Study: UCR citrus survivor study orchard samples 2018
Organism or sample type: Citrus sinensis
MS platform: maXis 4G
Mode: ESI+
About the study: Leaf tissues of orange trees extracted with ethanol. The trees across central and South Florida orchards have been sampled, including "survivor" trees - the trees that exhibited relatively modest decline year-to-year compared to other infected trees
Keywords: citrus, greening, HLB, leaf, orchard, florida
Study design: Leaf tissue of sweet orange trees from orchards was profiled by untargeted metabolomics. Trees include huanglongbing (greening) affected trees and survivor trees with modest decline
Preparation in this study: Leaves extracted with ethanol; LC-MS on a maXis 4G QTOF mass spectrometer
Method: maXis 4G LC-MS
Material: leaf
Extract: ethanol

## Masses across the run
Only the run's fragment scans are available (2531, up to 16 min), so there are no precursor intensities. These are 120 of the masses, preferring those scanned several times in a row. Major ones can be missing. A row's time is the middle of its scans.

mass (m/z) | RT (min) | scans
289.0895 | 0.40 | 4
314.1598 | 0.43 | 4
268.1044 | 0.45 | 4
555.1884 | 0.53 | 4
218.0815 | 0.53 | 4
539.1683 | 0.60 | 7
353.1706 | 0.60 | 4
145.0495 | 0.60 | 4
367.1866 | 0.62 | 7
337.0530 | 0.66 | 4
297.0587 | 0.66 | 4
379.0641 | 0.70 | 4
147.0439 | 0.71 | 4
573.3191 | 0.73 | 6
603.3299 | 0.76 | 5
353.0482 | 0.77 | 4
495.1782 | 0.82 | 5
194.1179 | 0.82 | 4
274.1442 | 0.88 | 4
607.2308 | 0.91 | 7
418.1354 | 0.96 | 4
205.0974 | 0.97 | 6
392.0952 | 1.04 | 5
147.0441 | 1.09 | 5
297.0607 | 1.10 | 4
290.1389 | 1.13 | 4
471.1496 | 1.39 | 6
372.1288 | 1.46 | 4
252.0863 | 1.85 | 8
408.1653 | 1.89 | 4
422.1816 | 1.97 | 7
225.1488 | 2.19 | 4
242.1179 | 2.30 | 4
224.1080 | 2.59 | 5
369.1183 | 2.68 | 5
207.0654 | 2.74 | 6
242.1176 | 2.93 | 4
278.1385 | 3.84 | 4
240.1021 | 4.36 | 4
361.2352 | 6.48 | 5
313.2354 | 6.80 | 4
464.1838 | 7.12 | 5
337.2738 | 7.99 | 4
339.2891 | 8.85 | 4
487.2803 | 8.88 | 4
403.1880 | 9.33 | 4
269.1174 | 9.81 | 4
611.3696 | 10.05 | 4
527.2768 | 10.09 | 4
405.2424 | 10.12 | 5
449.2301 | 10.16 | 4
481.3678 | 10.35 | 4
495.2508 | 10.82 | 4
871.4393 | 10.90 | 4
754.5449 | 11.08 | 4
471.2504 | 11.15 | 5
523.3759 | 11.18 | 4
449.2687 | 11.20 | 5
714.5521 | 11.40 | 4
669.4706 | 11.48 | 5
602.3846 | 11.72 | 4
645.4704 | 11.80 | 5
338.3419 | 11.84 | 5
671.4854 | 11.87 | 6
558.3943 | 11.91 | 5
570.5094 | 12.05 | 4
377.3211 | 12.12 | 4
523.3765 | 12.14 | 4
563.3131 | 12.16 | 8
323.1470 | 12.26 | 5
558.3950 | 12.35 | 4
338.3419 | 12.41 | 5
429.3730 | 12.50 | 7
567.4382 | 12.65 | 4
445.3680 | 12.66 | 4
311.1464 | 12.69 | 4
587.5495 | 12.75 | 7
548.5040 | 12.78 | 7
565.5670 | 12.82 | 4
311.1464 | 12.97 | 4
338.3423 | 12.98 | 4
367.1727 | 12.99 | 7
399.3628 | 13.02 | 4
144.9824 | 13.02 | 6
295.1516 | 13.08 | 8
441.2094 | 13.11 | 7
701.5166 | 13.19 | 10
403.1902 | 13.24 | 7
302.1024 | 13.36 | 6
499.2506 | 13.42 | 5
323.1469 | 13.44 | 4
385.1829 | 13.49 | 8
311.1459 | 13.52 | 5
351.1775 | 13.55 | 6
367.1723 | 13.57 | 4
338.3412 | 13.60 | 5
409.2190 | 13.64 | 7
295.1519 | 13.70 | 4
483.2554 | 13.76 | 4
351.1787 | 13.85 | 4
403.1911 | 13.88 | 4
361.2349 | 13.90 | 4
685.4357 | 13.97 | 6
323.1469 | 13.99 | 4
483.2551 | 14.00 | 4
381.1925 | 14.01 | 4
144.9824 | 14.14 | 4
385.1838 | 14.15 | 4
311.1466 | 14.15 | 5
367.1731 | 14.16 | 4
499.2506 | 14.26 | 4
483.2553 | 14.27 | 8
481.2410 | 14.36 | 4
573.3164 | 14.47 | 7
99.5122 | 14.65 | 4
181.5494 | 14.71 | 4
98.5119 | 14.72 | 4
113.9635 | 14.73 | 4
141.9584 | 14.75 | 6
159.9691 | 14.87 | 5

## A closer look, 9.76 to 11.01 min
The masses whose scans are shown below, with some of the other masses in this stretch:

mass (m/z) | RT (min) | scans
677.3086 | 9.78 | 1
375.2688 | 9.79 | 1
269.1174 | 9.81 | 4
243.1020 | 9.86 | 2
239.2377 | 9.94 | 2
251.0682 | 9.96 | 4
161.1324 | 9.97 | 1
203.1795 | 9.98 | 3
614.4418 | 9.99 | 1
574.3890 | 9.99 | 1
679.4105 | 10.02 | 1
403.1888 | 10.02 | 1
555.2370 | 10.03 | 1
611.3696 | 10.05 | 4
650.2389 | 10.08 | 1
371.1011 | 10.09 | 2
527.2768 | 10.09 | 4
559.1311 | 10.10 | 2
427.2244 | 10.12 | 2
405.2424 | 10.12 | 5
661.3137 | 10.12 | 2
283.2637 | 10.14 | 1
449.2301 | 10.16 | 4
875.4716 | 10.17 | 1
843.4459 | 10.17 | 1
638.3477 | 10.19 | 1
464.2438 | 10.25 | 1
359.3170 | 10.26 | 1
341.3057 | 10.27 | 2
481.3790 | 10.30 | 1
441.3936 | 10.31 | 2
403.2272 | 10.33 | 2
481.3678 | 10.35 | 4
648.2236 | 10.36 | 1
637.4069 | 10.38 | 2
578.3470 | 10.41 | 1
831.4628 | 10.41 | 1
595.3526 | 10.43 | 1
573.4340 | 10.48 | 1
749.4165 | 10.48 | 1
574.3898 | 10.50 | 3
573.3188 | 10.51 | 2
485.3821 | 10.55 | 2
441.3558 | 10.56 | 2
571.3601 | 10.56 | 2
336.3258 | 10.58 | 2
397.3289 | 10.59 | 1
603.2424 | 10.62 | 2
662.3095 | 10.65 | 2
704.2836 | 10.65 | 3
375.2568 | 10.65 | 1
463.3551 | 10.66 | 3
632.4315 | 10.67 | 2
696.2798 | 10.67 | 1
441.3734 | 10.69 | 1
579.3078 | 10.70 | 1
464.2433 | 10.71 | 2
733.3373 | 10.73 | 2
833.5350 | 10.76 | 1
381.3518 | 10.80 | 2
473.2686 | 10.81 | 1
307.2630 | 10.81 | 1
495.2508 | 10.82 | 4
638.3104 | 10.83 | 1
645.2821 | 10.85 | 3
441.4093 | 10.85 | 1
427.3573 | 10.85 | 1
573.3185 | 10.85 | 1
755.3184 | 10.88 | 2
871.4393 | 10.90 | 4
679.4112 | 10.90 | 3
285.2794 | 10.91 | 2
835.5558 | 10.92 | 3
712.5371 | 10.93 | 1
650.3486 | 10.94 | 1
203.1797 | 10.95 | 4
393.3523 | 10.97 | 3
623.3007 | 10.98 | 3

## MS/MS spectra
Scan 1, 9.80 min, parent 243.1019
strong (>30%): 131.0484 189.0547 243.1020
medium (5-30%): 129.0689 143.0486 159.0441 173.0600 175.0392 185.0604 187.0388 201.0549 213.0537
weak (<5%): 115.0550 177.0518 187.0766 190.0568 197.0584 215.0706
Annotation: The ion is C15H15O3+. Estimated probability 1.00.
Annotated peaks:
243.1020 = precursor
215.0706 = C13H11O3+ (C2H4 lost)
213.0537 = C13H9O3+ (C2H6 lost)
201.0549 = C12H9O3+ (C3H6 lost)
197.0584 = C13H9O2+ (C2H6O lost)
189.0547 = C11H9O3+ (C4H6 lost)
187.0388 = C11H7O3+ (C4H8 lost)
185.0604 = C12H9O2+ (C3H6O lost)
175.0392 = C10H7O3+ (C5H8 lost)
173.0600 = C11H9O2+ (C4H6O lost)
159.0441 = C10H7O2+ (C5H8O lost)
143.0486 = C10H7O+
131.0484 = C9H7O+
129.0689 = C10H9+
115.0550 = C9H7+

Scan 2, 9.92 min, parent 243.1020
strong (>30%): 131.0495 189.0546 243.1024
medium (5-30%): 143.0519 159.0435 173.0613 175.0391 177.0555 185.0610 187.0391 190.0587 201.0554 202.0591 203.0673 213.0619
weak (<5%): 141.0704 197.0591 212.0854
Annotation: The ion is C15H15O3+. Estimated probability 1.00.
Annotated peaks:
243.1024 = precursor
201.0554 = C12H9O3+ (C3H6 lost)
197.0591 = C13H9O2+ (C2H6O lost)
189.0546 = C11H9O3+ (C4H6 lost)
187.0391 = C11H7O3+ (C4H8 lost)
177.0555 = C10H9O3+ (C5H6 lost)
175.0391 = C10H7O3+ (C5H8 lost)
159.0435 = C10H7O2+ (C5H8O lost)
141.0704 = C11H9+
131.0495 = C9H7O+

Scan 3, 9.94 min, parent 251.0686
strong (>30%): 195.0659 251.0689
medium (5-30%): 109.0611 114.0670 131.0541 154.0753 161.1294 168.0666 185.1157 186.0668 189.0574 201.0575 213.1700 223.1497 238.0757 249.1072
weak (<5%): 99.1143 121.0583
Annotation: The ion is C14H12NaO3+. Another ion of the same compound would help confirm this.

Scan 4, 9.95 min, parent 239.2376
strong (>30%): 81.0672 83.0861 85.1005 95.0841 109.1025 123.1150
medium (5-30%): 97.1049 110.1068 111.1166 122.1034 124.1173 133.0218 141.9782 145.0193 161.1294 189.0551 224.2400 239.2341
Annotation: Ion formula probably C16H31O+. Much of the strong signal is not assigned to this ion.

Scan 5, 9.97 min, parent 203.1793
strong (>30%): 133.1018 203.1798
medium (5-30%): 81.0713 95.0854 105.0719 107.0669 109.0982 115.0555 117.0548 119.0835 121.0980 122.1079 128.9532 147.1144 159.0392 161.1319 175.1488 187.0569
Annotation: The ion is C15H23+.

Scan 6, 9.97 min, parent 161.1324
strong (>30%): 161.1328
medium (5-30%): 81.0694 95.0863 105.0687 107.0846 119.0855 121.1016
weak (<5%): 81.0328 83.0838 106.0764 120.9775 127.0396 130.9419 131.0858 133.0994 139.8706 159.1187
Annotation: The ion is C12H17+. A better scan would help confirm this.

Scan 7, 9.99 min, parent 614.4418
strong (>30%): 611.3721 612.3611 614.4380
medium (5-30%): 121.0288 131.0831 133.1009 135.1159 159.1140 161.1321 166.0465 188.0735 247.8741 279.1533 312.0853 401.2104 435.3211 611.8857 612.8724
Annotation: By mass alone: 161.1321 C12H17+, 133.1009 C10H13+.

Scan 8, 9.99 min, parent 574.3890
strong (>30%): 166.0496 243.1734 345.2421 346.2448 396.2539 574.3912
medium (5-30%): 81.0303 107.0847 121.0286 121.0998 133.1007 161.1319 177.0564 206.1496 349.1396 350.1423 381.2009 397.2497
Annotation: By mass alone: 161.1319 C12H17+, 133.1007 C10H13+, 107.0847 C8H11+.

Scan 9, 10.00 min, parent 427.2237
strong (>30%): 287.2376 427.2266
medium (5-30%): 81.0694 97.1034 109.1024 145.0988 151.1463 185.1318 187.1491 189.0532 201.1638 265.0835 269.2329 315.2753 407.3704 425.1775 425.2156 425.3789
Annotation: By mass alone: 81.0694 C6H9+.

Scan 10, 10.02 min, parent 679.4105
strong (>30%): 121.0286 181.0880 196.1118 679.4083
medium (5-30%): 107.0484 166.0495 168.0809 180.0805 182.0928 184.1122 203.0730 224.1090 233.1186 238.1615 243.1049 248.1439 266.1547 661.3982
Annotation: Mass differences fit H2O to 661.3982.

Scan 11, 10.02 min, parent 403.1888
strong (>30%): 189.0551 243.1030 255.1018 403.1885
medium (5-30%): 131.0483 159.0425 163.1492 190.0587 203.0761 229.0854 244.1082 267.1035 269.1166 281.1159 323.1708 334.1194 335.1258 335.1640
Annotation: Ion C24H28NaO4+, likely [M+Na]+ of C24H28O4; structure open. Another ion of the same compound would help confirm this. Estimated probability 0.72.
Annotated peaks:
403.1885 = precursor
335.1640 = C22H23O3+ (C2H5NaO lost)
335.1258 = C19H20NaO4+ (C5H8 lost)
334.1194 = C19H19NaO4+•
269.1166 = C17H17O3+
255.1018 = C16H15O3+
243.1030 = C15H15O3+
229.0854 = C14H13O3+
189.0551 = C11H9O3+
159.0425 = C8H8NaO2+
131.0483 = C9H7O+

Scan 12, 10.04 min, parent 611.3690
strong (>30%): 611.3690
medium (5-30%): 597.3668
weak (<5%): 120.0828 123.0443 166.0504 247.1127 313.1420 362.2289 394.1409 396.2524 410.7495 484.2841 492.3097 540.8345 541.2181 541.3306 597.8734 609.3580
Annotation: By mass alone: 123.0443 C7H7O2+.

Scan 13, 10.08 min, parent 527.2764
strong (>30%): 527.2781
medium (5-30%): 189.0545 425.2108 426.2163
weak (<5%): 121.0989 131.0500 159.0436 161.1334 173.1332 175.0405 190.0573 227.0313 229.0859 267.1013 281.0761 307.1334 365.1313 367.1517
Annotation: By mass alone: 173.1332 C13H17+, 161.1334 C12H17+.

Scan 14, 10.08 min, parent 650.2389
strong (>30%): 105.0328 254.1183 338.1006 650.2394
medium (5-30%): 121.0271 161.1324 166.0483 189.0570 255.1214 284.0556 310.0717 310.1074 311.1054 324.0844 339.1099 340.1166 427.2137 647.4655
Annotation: Ion formula probably C38H36NO9+. A better scan would help confirm this. Estimated probability 0.88.
Annotated peaks:
650.2394 = precursor
340.1166 = C19H18NO5+
339.1099 = C19H17NO5+•
338.1006 = C19H16NO5+
311.1054 = C22H15O2+
310.1074 = C18H16NO4+
310.0717 = C17H12NO5+
284.0556 = C15H10NO5+
254.1183 = C16H16NO2+
161.1324 = C12H17+
105.0328 = C7H5O+

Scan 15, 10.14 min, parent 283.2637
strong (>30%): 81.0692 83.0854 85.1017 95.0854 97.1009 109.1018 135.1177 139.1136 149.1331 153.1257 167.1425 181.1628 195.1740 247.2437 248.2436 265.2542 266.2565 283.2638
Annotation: The ion is C18H35O2+. Estimated probability 1.00.
Annotated peaks:
283.2638 = precursor
265.2542 = C18H33O+ (H2O lost)
195.1740 = C13H23O+ (C5H12O lost)
167.1425 = C11H19O+
149.1331 = C11H17+
135.1177 = C10H15+
109.1018 = C8H13+
97.1009 = C7H13+
95.0854 = C7H11+
85.1017 = C6H13+
83.0854 = C6H11+
81.0692 = C6H9+

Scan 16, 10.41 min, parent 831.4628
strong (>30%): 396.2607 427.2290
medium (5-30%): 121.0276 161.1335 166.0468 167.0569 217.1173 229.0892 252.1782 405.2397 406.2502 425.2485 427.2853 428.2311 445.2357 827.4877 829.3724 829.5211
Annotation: By mass alone: 161.1335 C12H17+.

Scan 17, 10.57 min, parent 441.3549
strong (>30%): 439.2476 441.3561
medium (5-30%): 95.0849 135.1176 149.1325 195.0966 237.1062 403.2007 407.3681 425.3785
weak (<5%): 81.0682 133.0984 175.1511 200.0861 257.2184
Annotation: By mass alone: 149.1325 C11H17+, 135.1176 C10H15+, 95.0849 C7H11+.

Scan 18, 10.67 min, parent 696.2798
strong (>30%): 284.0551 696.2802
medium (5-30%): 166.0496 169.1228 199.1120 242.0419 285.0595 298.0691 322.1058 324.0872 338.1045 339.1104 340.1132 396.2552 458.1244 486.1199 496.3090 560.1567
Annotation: Formula candidates: C40H42NO10+, score 0.14. By mass alone: 169.1228 C10H17O2+.

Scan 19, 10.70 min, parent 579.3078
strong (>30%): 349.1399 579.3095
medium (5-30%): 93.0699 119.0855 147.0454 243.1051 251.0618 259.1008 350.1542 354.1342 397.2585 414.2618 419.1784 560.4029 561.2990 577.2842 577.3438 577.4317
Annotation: By mass alone: 119.0855 C9H11+, 93.0699 C7H9+.

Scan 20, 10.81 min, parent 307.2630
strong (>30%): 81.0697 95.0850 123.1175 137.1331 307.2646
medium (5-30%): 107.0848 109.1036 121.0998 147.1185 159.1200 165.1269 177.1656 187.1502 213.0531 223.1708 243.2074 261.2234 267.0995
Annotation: The ion is C20H35O2+.

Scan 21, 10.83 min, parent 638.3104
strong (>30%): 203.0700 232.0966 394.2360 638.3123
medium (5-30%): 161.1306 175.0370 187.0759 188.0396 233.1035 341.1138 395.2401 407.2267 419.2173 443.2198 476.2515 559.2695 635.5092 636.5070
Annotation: Formula candidates: C32H49NO10P+, score 0.21.

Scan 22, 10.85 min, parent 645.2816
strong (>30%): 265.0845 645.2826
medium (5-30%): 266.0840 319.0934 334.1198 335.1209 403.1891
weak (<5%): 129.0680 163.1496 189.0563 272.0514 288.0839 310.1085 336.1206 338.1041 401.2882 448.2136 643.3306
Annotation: Ion C39H42NaO7+, likely [M+Na]+ of C39H42O7; structure open. Estimated probability 0.89.
Annotated peaks:
645.2826 = precursor
334.1198 = C21H18O4+•
319.0934 = C18H16NaO4+

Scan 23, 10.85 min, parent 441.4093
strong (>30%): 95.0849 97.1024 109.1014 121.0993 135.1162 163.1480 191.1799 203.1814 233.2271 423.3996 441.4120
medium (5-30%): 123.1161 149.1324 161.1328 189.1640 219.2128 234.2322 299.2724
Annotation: The ion is C31H53O+. Estimated probability 1.00.
Annotated peaks:
441.4120 = precursor
423.3996 = C31H51+ (H2O lost)
299.2724 = C22H35+
233.2271 = C17H29+
191.1799 = C14H23+
189.1640 = C14H21+
163.1480 = C12H19+
161.1328 = C12H17+
149.1324 = C11H17+
135.1162 = C10H15+
123.1161 = C9H15+
109.1014 = C8H13+
95.0849 = C7H11+

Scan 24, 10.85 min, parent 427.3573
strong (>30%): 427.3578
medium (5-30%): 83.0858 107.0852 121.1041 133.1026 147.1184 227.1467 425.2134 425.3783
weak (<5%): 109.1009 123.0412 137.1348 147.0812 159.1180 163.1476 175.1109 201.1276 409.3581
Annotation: Ion formula probably C29H47O2+.

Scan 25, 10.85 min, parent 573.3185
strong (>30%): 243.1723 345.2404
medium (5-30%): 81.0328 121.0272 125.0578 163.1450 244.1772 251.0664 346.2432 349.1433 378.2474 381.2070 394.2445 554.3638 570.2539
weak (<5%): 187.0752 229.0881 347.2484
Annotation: Ion formula probably C34H46NaO6+. Estimated probability 0.57.
Annotated peaks:
381.2070 = C24H29O4+
349.1433 = C22H21O4+
251.0664 = C14H12NaO3+
243.1723 = C15H24NaO+
187.0752 = C12H11O2+
125.0578 = C5H10NaO2+
81.0328 = C5H5O+

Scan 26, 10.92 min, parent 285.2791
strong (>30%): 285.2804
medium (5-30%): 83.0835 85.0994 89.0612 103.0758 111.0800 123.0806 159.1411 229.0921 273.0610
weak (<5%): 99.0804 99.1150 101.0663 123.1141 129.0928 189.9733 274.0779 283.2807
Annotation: The ion is C18H37O2+.

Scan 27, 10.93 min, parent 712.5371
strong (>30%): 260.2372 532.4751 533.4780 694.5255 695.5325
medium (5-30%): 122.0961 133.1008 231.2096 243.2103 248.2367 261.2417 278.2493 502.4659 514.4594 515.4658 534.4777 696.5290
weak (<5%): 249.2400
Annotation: A weak lead: HexCer 34:3;O3, C40H73NO9, [M+H]+. Estimated probability 0.58.
Annotated peaks:
695.5325 = C40H73NO8+•
694.5255 = C40H72NO8+ (H2O lost)
532.4751 = C34H62NO3+
515.4658 = C31H63O5+
278.2493 = C18H32NO+
260.2372 = C18H30N+
248.2367 = C17H30N+
243.2103 = C18H27+
231.2096 = C17H27+
133.1008 = C10H13+
122.0961 = C8H12N+

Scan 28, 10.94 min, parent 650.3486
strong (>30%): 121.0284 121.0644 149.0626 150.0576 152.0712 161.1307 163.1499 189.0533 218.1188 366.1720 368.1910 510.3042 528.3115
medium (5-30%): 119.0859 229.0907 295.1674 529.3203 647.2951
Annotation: By mass alone: 152.0712 C8H10NO2+, 119.0859 C9H11+.

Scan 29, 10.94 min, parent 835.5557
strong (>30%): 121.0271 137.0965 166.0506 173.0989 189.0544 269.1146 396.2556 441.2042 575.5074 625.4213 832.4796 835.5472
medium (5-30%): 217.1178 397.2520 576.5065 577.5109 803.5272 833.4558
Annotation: Ion formula probably C47H79O12+. A better scan would help confirm this.

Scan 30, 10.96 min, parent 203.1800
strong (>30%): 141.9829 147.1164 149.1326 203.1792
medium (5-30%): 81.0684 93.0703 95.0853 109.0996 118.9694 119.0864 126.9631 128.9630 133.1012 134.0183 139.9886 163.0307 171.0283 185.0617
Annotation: The ion is C15H23+.

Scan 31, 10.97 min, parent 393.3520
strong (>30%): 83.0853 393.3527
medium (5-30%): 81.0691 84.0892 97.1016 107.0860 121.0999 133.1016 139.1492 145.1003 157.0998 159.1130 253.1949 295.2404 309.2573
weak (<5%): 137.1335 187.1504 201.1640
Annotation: Ion formula probably C29H45+. Estimated probability 0.68.
Annotated peaks:
393.3527 = precursor
309.2573 = C23H33+ (C6H12 lost)
295.2404 = C22H31+ (C7H14 lost)
253.1949 = C19H25+
201.1640 = C15H21+
145.1003 = C11H13+
137.1335 = C10H17+
133.1016 = C10H13+
107.0860 = C8H11+
97.1016 = C7H13+
83.0853 = C6H11+
81.0691 = C6H9+
Chance of each structure for C29H48O2 [M+H-2H2O]+:
7alpha-Hydroxystigmasterol, CCC(C=CC(C)C1CCC2C3C(O)C=C4CC(O)CCC4(C)C3CCC12C)C(C)C 24%
CCC(C=CC(C)C1CCC2C3CC=C4CC(O)CC(O)C4(C)C3CCC12C)C(C)C 11%
CCC(C=CC(C)C1CCC2C3CC=C4CC(O)CCC4(C)C3(O)CCC12C)C(C)C 3%
none of these 62%

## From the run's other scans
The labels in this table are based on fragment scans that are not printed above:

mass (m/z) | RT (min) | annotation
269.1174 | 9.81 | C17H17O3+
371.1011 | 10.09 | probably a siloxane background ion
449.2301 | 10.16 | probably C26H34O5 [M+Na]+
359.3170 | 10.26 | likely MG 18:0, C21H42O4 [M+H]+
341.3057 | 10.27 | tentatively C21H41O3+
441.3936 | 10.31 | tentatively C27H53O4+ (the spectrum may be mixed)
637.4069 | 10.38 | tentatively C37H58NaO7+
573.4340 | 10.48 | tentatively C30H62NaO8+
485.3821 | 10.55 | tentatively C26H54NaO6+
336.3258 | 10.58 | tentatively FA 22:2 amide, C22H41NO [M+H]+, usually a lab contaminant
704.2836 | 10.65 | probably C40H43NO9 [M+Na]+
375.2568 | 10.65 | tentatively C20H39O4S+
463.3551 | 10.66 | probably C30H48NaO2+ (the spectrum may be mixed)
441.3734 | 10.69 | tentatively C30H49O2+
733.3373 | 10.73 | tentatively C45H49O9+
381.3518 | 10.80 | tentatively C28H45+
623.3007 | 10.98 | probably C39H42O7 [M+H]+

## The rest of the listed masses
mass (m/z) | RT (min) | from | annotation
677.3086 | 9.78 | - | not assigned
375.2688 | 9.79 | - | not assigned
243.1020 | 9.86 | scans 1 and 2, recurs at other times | C15H15O3+ (perhaps background, or a peak's tail)
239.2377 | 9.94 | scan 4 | tentatively C16H31O+ (the spectrum may be mixed)
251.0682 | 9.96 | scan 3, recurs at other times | probably C14H12NaO3+ (perhaps background, or a peak's tail)
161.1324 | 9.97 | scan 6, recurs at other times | probably C12H17+ (perhaps background, or a peak's tail)
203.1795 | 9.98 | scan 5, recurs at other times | probably C15H23+ (perhaps background, or a peak's tail)
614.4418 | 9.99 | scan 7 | not assigned
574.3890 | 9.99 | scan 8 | not assigned
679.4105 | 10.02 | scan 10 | not assigned
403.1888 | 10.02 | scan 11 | probably C24H28O4 [M+Na]+
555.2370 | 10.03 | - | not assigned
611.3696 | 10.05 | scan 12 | not assigned
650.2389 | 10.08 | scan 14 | tentatively C38H36NO9+
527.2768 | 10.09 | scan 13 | not assigned
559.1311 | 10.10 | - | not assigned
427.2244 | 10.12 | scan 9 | not assigned
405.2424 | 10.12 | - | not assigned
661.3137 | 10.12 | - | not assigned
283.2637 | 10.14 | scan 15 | C18H35O2+
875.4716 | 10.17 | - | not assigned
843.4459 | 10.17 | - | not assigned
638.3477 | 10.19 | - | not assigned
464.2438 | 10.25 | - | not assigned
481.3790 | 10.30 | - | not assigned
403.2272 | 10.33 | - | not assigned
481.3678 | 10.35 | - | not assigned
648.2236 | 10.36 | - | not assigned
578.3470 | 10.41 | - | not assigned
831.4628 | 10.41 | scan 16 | not assigned
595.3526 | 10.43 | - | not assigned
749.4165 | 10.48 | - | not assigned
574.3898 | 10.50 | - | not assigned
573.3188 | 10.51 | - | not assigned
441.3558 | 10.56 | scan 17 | not assigned
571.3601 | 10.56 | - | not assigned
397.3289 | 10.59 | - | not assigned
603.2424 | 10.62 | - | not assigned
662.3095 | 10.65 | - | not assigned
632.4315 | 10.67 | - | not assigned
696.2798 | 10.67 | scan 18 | not assigned
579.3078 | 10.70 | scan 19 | not assigned
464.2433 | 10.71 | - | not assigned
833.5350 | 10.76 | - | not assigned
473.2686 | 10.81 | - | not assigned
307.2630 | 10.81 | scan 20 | probably C20H35O2+
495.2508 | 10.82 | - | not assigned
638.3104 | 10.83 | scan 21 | not assigned
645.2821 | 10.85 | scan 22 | probably C39H42O7 [M+Na]+
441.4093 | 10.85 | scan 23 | C31H53O+
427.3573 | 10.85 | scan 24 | tentatively C29H47O2+
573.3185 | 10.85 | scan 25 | tentatively C34H46NaO6+
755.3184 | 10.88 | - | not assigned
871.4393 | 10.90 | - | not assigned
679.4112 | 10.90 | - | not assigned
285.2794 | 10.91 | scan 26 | probably C18H37O2+
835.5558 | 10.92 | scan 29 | tentatively C47H79O12+
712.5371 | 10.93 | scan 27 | tentatively HexCer 34:3;O3, C40H73NO9 [M+H]+
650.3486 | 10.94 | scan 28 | not assigned
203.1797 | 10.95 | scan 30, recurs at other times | probably C15H23+ (perhaps background, or a peak's tail)
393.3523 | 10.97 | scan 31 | tentatively C29H45+